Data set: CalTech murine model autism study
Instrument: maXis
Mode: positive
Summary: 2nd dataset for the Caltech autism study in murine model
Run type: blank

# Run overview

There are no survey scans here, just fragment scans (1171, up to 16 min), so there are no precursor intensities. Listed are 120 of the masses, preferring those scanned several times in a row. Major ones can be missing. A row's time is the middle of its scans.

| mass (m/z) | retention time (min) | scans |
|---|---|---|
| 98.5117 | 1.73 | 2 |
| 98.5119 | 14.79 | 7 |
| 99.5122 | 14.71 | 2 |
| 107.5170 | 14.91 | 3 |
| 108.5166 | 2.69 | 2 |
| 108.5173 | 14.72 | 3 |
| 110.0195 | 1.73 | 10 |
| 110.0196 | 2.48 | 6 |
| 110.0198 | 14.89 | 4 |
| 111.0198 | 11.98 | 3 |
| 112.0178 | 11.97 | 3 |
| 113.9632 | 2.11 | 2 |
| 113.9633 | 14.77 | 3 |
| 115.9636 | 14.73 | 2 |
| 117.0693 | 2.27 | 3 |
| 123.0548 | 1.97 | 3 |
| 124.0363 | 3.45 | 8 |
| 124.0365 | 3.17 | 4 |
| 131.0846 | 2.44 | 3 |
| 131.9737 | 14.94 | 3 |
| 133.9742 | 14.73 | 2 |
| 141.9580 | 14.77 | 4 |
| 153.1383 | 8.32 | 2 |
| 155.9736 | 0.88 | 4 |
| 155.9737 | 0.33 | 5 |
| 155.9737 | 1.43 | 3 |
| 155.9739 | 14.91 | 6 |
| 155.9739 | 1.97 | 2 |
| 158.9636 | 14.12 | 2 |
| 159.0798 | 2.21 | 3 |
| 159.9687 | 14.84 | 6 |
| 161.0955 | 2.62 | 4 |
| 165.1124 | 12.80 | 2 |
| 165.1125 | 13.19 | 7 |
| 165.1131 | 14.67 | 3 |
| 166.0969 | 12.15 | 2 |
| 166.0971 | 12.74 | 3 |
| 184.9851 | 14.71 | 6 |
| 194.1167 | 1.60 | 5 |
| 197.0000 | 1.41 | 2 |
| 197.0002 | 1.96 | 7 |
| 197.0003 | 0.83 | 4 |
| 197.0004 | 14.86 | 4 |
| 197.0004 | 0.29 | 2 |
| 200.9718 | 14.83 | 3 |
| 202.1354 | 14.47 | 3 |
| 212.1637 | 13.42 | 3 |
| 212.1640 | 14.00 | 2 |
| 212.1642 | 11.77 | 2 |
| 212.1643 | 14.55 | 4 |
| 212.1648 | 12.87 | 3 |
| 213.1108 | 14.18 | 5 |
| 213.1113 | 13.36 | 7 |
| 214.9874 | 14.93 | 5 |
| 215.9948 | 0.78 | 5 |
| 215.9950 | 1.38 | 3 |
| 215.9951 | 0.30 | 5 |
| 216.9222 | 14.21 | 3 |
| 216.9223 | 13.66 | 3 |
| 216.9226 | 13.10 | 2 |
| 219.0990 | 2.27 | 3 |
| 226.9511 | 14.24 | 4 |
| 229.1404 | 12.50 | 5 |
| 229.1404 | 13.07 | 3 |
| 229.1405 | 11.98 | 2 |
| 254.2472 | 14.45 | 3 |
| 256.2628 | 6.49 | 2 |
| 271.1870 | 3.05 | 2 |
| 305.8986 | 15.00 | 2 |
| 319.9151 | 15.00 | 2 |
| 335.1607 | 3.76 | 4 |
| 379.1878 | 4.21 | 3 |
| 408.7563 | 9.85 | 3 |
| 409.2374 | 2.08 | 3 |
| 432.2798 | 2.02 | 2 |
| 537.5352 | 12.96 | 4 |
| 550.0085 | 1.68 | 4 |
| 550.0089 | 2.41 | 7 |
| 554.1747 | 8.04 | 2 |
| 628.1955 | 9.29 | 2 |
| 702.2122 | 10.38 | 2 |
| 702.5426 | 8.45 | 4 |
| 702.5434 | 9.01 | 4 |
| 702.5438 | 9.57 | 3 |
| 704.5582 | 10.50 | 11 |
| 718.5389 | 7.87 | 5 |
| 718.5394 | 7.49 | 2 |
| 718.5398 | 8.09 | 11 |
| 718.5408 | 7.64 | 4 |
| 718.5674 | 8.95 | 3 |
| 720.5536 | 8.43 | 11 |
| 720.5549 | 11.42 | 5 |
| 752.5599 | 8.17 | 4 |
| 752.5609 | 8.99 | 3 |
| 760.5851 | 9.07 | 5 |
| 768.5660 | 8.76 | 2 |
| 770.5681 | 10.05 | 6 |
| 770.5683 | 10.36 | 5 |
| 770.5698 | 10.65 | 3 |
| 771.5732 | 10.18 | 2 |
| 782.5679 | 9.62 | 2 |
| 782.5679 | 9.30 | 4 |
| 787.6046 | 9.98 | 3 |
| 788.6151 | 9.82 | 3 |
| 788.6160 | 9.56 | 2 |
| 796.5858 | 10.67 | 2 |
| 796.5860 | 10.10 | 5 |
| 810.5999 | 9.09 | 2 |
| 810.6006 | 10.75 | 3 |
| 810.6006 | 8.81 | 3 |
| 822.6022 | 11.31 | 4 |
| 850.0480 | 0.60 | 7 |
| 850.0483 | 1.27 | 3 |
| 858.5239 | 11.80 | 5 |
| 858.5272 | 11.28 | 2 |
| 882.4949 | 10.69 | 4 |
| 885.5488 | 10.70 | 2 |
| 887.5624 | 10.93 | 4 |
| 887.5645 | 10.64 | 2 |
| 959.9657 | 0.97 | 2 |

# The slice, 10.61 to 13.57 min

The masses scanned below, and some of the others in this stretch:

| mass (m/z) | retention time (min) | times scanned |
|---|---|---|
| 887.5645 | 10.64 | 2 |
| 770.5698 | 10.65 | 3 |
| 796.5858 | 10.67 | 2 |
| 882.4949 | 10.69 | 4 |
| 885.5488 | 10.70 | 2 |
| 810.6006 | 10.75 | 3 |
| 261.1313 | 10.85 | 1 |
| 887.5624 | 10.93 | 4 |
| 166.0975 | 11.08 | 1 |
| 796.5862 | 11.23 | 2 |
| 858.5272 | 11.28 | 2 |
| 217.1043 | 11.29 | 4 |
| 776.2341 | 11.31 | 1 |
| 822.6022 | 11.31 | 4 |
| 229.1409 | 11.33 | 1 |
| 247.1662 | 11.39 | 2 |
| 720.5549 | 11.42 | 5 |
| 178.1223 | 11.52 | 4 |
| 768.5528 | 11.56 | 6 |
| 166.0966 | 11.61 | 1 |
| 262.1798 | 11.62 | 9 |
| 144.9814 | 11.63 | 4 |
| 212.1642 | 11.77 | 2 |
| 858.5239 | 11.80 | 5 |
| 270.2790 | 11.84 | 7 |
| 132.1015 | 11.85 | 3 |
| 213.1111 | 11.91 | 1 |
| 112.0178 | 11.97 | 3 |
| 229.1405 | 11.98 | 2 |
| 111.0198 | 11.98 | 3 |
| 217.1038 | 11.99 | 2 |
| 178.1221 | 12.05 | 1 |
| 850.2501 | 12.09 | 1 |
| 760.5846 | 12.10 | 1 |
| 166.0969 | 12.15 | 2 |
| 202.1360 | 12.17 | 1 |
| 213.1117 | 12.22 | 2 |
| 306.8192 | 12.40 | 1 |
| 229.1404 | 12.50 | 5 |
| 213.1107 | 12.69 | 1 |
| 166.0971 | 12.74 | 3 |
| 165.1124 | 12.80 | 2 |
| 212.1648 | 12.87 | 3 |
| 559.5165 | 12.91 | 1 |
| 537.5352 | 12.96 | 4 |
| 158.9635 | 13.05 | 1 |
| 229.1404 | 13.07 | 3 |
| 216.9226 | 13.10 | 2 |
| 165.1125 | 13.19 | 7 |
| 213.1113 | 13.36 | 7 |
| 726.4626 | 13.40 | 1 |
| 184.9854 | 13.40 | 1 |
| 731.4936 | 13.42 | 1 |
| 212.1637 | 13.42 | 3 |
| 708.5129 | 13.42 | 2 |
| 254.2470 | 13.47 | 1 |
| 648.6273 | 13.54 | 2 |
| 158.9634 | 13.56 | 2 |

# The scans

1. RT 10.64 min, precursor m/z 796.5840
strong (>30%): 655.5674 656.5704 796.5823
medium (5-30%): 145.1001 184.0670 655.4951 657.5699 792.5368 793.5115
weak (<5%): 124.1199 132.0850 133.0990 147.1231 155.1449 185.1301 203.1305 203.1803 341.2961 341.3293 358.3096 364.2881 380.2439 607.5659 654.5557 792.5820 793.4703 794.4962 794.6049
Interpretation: Fragments are those of a phosphatidylethanolamine. Mass fits PE 40:4, C45H82NO8P, as [M+H]+.
Peak assignments:
796.5823 C45H83NO8P+ (precursor)
656.5704 C39H79NO4P+
655.5674 C43H75O4+
607.5659 C39H75O4+
358.3096 C24H40NO+
145.1001 C11H13+

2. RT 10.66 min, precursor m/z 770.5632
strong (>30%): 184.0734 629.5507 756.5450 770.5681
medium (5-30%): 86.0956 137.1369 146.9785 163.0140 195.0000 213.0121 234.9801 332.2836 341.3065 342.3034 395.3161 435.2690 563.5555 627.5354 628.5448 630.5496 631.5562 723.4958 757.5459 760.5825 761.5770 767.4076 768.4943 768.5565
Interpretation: Tentative composition C43H81NO8P+. Confidence 0.83. Likely class: Glycerophospholipids.
Peak assignments:
770.5681 C43H81NO8P+ (precursor)
629.5507 C41H73O4+
627.5354 C41H71O4+
563.5555 C41H71+
395.3161 C24H43O4+
184.0734 C5H15NO4P+
163.0140 C5H8O4P+
86.0956 C5H12N+

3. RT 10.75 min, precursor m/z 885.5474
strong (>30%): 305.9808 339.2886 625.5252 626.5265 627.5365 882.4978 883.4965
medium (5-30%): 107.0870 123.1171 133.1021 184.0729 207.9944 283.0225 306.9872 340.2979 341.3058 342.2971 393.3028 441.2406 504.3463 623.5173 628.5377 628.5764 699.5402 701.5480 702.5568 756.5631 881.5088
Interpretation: Tentative composition C47H82O13P+. This scan alone may not settle the call.

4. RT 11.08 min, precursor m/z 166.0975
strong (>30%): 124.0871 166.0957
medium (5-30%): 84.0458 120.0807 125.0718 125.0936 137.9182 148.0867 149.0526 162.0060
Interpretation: Ion C8H12N3O+, likely [M+H]+ of C8H11N3O; structure open. Confidence 0.93.
Peak assignments:
166.0957 C8H12N3O+ (precursor)
148.0867 C8H10N3+ loss of H2O
125.0718 C6H9N2O+ loss of C2H3N
124.0871 C6H10N3+ loss of C2H2O
Ranked candidates for C8H11N3O [M+H]+:
0.08 N-(2,5-dimethylpyrimidin-4-yl)acetamide, CC(=O)Nc1nc(C)ncc1C (in silico)
0.03 N-(4,6-dimethylpyrimidin-2-yl)acetamide, CC(=O)Nc1nc(C)cc(C)n1
0.89 not listed

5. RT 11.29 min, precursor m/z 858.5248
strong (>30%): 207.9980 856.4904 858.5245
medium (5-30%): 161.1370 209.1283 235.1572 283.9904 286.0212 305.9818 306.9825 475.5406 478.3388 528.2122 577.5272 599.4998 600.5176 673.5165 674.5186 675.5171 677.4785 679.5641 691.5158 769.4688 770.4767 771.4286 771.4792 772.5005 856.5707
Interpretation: Tentatively the lipid PS 40:6 (C46H78NO10P, [M+Na]+). This scan alone may not settle the call. Confidence 0.51.
Peak assignments:
858.5245 C46H78NNaO10P+ (precursor)
528.2122 C26H36NNaO7P+
207.9980 C3H8NNaO6P+

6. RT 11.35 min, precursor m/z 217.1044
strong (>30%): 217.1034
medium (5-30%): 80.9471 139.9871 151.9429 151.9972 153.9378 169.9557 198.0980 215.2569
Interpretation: Reads as inorganic or metal-containing ion. This scan alone may not settle the call. Confidence 0.75.

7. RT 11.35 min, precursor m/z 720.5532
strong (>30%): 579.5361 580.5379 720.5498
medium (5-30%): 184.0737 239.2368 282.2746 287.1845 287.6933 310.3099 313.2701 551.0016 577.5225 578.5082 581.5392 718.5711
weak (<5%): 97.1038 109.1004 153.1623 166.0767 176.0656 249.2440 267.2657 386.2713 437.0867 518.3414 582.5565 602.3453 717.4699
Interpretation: The ion is C39H79NO8P+. Confidence 1.00.
Peak assignments:
720.5498 C39H79NO8P+ (precursor)
579.5361 C37H71O4+
577.5225 C37H69O4+
310.3099 C20H40NO+
287.1845 C15H27O5+
239.2368 C16H31O+
184.0737 C5H15NO4P+

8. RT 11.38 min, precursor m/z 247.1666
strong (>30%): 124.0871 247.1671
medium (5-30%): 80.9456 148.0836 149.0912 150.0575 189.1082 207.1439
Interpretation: Tentative composition C12H19N6+. This scan alone may not settle the call. Confidence 0.85.
Peak assignments:
247.1671 C12H19N6+ (precursor)
124.0871 C6H10N3+

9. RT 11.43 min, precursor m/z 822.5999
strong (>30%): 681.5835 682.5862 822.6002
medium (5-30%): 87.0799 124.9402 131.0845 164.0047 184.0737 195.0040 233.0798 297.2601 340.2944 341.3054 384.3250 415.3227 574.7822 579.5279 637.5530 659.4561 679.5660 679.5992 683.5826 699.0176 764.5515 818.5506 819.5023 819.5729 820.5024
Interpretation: The ion is C47H85NO8P+. Confidence 0.98.
Peak assignments:
822.6002 C47H85NO8P+ (precursor)
764.5515 C44H79NO7P+ loss of C3H6O
682.5862 C41H81NO4P+
681.5835 C45H77O4+
679.5992 C46H79O3+
384.3250 C26H42NO+
341.3054 C21H41O3+
195.0040 C5H8O6P+
184.0737 C5H15NO4P+
131.0845 C10H11+
87.0799 C5H11O+

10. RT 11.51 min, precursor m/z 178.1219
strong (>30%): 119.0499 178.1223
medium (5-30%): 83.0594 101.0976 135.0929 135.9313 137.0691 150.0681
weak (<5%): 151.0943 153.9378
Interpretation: Tentative composition C11H16NO+.

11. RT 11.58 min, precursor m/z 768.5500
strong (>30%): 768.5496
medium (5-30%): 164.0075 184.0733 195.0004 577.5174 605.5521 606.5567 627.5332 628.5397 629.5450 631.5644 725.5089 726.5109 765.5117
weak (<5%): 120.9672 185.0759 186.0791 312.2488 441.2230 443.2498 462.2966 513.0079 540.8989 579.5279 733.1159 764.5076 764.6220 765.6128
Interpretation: Tentative composition C41H80NNaO8P+. Confidence 0.79.
Peak assignments:
768.5496 C41H80NNaO8P+ (precursor)
725.5089 C39H75NaO8P+ loss of C2H5N
631.5644 C39H76NaO4+
629.5450 C39H74NaO4+
627.5332 C39H72NaO4+
605.5521 C39H73O4+
312.2488 C16H35NNaO3+
164.0075 C2H8NNaO4P+
120.9672 C2H2O4P+

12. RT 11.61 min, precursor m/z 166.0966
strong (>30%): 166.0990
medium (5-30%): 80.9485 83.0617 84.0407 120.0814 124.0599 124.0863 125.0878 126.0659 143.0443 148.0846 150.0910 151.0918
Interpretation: Neutral losses: C2H2O to 124.0863.

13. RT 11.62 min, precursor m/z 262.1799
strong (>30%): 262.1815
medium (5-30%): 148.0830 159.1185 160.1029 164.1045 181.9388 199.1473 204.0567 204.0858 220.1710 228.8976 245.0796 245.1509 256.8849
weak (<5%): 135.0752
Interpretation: Tentative composition C16H24NO2+.

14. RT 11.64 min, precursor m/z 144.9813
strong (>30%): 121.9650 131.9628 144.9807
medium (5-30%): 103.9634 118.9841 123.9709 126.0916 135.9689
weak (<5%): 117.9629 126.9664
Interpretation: Reads as inorganic or metal-containing ion. Confidence 0.80.

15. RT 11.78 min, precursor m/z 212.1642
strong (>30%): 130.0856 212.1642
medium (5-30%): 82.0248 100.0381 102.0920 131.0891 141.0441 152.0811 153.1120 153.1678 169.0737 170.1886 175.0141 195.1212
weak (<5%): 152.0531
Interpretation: Ion C12H22NO2+, likely [M+H]+ of C12H21NO2; structure open. This scan alone may not settle the call. Confidence 0.80.
Peak assignments:
212.1642 C12H22NO2+ (precursor)
130.0856 C6H12NO2+ loss of C6H10
102.0920 C5H12NO+
100.0381 C4H6NO2+
Ranked candidates for C12H21NO2 [M+H]+:
0.15 cyclohexyl piperidine-2-carboxylate, O=C(OC1CCCCC1)C1CCCCN1
0.06 1-cyclohexylpiperidine-2-carboxylic acid, O=C(O)C1CCCCN1C1CCCCC1
0.79 not listed

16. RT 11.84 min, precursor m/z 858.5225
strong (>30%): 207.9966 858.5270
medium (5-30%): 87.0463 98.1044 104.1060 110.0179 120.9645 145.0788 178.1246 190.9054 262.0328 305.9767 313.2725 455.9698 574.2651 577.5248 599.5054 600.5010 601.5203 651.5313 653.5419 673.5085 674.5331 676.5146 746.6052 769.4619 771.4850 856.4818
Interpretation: Tentatively the lipid PS 40:6 (C46H78NO10P, [M+Na]+). Another ion of the same compound would help confirm this. Confidence 0.64.
Peak assignments:
858.5270 C46H78NNaO10P+ (precursor)
313.2725 C19H37O3+
207.9966 C3H8NNaO6P+
104.1060 C5H14NO+

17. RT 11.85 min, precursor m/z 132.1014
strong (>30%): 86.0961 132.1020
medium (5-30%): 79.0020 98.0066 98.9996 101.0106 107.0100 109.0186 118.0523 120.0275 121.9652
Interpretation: Ion C6H14NO2+, likely [M+H]+ of C6H13NO2; structure open.

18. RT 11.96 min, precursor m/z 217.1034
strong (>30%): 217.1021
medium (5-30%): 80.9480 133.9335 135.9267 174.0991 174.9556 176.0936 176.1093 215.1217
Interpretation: Reads as inorganic or metal-containing ion. This scan alone may not settle the call. Confidence 0.73.

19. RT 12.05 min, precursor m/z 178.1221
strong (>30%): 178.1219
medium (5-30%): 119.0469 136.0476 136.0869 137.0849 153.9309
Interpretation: Tentative composition C11H16NO+.

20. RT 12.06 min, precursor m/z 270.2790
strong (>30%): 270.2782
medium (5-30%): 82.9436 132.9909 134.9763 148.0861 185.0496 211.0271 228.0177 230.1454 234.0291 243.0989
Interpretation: Tentative composition C17H36NO+. This scan alone may not settle the call.

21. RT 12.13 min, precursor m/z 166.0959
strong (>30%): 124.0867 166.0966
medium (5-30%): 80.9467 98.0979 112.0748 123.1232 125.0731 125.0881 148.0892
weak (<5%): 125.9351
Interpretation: Ion C8H12N3O+, likely [M+H]+ of C8H11N3O; structure open. This scan alone may not settle the call. Confidence 0.80.
Peak assignments:
166.0966 C8H12N3O+ (precursor)
124.0867 C6H10N3+ loss of C2H2O
112.0748 C6H10NO+ loss of C2H2N2

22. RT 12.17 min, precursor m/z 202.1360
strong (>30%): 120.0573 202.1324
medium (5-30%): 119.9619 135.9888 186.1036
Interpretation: Tentative composition C11H21ClN+. Confidence 0.54.
Peak assignments:
186.1036 C10H17ClN+ loss of CH4
120.0573 C5H11ClN+ loss of C6H10

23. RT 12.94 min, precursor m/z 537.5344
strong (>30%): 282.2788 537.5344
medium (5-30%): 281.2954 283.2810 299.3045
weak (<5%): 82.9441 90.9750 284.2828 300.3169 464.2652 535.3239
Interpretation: Ion C34H69N2O2+, likely [M+H]+ of C34H68N2O2; structure open. Confidence 0.96. Likely class: Fatty Acyls.
Peak assignments:
537.5344 C34H69N2O2+ (precursor)
299.3045 C18H39N2O+
282.2788 C18H36NO+
281.2954 C18H37N2+
Ranked candidates for C34H68N2O2 [M+H]+:
0.47 N-[2-(hexadecanoylamino)ethyl]hexadecanamide, CCCCCCCCCCCCCCCC(=O)NCCNC(=O)CCCCCCCCCCCCCCC
0.53 not listed

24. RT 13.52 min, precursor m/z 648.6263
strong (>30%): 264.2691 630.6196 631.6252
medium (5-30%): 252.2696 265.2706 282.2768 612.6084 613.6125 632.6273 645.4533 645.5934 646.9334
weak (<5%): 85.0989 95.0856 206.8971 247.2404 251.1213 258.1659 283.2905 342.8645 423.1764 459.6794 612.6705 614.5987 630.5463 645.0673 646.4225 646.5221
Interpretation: ceramide; Cer 18:1;O2/24:1; C42H81NO3; [M+H]+.
Peak assignments:
630.6196 C42H80NO2+ loss of H2O
612.6084 C42H78NO+ loss of 2 H2O
282.2768 C18H36NO+
264.2691 C18H34N+
252.2696 C17H34N+

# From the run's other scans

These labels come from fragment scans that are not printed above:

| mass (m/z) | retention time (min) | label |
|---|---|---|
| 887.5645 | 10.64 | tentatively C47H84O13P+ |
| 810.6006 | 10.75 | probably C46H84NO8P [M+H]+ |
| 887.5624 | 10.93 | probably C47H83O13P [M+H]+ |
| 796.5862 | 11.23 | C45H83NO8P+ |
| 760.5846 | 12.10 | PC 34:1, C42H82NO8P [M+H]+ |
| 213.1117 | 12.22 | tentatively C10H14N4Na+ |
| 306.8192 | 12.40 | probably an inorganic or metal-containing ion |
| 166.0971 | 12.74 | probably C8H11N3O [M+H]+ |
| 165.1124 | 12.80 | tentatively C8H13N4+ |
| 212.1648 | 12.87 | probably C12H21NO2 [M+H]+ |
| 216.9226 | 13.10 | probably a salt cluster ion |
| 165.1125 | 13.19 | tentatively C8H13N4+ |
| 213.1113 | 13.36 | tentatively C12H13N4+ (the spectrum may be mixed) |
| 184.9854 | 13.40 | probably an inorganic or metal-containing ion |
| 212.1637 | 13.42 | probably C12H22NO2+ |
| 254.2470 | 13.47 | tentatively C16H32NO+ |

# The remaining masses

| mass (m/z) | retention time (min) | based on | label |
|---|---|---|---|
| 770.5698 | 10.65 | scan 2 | tentatively C43H81NO8P+ |
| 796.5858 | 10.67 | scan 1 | PE 40:4, C45H82NO8P [M+H]+ |
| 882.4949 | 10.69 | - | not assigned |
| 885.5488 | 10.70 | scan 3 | tentatively C47H82O13P+ |
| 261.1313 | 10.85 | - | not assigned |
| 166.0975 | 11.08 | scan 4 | probably C8H11N3O [M+H]+ |
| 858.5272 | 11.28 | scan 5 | tentatively PS 40:6, C46H78NO10P [M+Na]+ |
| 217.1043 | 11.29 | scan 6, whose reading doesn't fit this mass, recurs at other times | not assigned (perhaps background, or a peak's tail) |
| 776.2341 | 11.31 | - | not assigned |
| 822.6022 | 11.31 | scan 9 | C47H85NO8P+ |
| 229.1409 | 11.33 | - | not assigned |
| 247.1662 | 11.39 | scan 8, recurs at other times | tentatively C12H19N6+ (perhaps background, or a peak's tail) |
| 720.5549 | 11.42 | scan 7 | C39H79NO8P+ |
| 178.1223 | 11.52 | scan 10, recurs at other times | tentatively C11H16NO+ (perhaps background, or a peak's tail) |
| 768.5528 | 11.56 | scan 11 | tentatively C41H80NNaO8P+ |
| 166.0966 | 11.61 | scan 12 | not assigned |
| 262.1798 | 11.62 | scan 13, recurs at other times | tentatively C16H24NO2+ (perhaps background, or a peak's tail) |
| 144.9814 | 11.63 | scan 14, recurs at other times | probably an inorganic or metal-containing ion (perhaps background, or a peak's tail) |
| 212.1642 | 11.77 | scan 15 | probably C12H21NO2 [M+H]+ |
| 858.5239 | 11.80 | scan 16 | tentatively PS 40:6, C46H78NO10P [M+Na]+ |
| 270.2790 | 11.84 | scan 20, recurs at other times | tentatively C17H36NO+ (perhaps background, or a peak's tail) |
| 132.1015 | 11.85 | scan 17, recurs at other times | probably C6H13NO2 [M+H]+ (perhaps background, or a peak's tail) |
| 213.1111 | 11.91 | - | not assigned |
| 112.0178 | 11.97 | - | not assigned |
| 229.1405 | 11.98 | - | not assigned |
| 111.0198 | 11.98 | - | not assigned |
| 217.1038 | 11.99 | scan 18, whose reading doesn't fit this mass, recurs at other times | not assigned (perhaps background, or a peak's tail) |
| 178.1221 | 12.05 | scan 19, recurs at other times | tentatively C11H16NO+ (perhaps background, or a peak's tail) |
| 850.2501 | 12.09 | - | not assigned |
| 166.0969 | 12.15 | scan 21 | probably C8H11N3O [M+H]+ |
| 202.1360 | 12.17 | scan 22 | tentatively C11H21ClN+ |
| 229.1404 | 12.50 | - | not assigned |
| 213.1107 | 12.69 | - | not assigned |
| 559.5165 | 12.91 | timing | probably [M+Na]+ of the molecule that gives 537.5352 (C34H68N2O2) |
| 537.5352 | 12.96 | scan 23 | probably C34H68N2O2 [M+H]+ |
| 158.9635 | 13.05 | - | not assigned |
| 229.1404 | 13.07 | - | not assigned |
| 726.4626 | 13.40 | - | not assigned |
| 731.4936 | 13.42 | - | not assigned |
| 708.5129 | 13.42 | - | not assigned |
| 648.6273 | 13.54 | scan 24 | Cer 18:1;O2/24:1, C42H81NO3 [M+H]+ |
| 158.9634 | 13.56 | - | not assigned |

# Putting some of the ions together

- At 12.96 min, 2 masses probably come from one molecule, C34H68N2O2: 537.5352 [M+H]+ and 559.5165 [M+Na]+.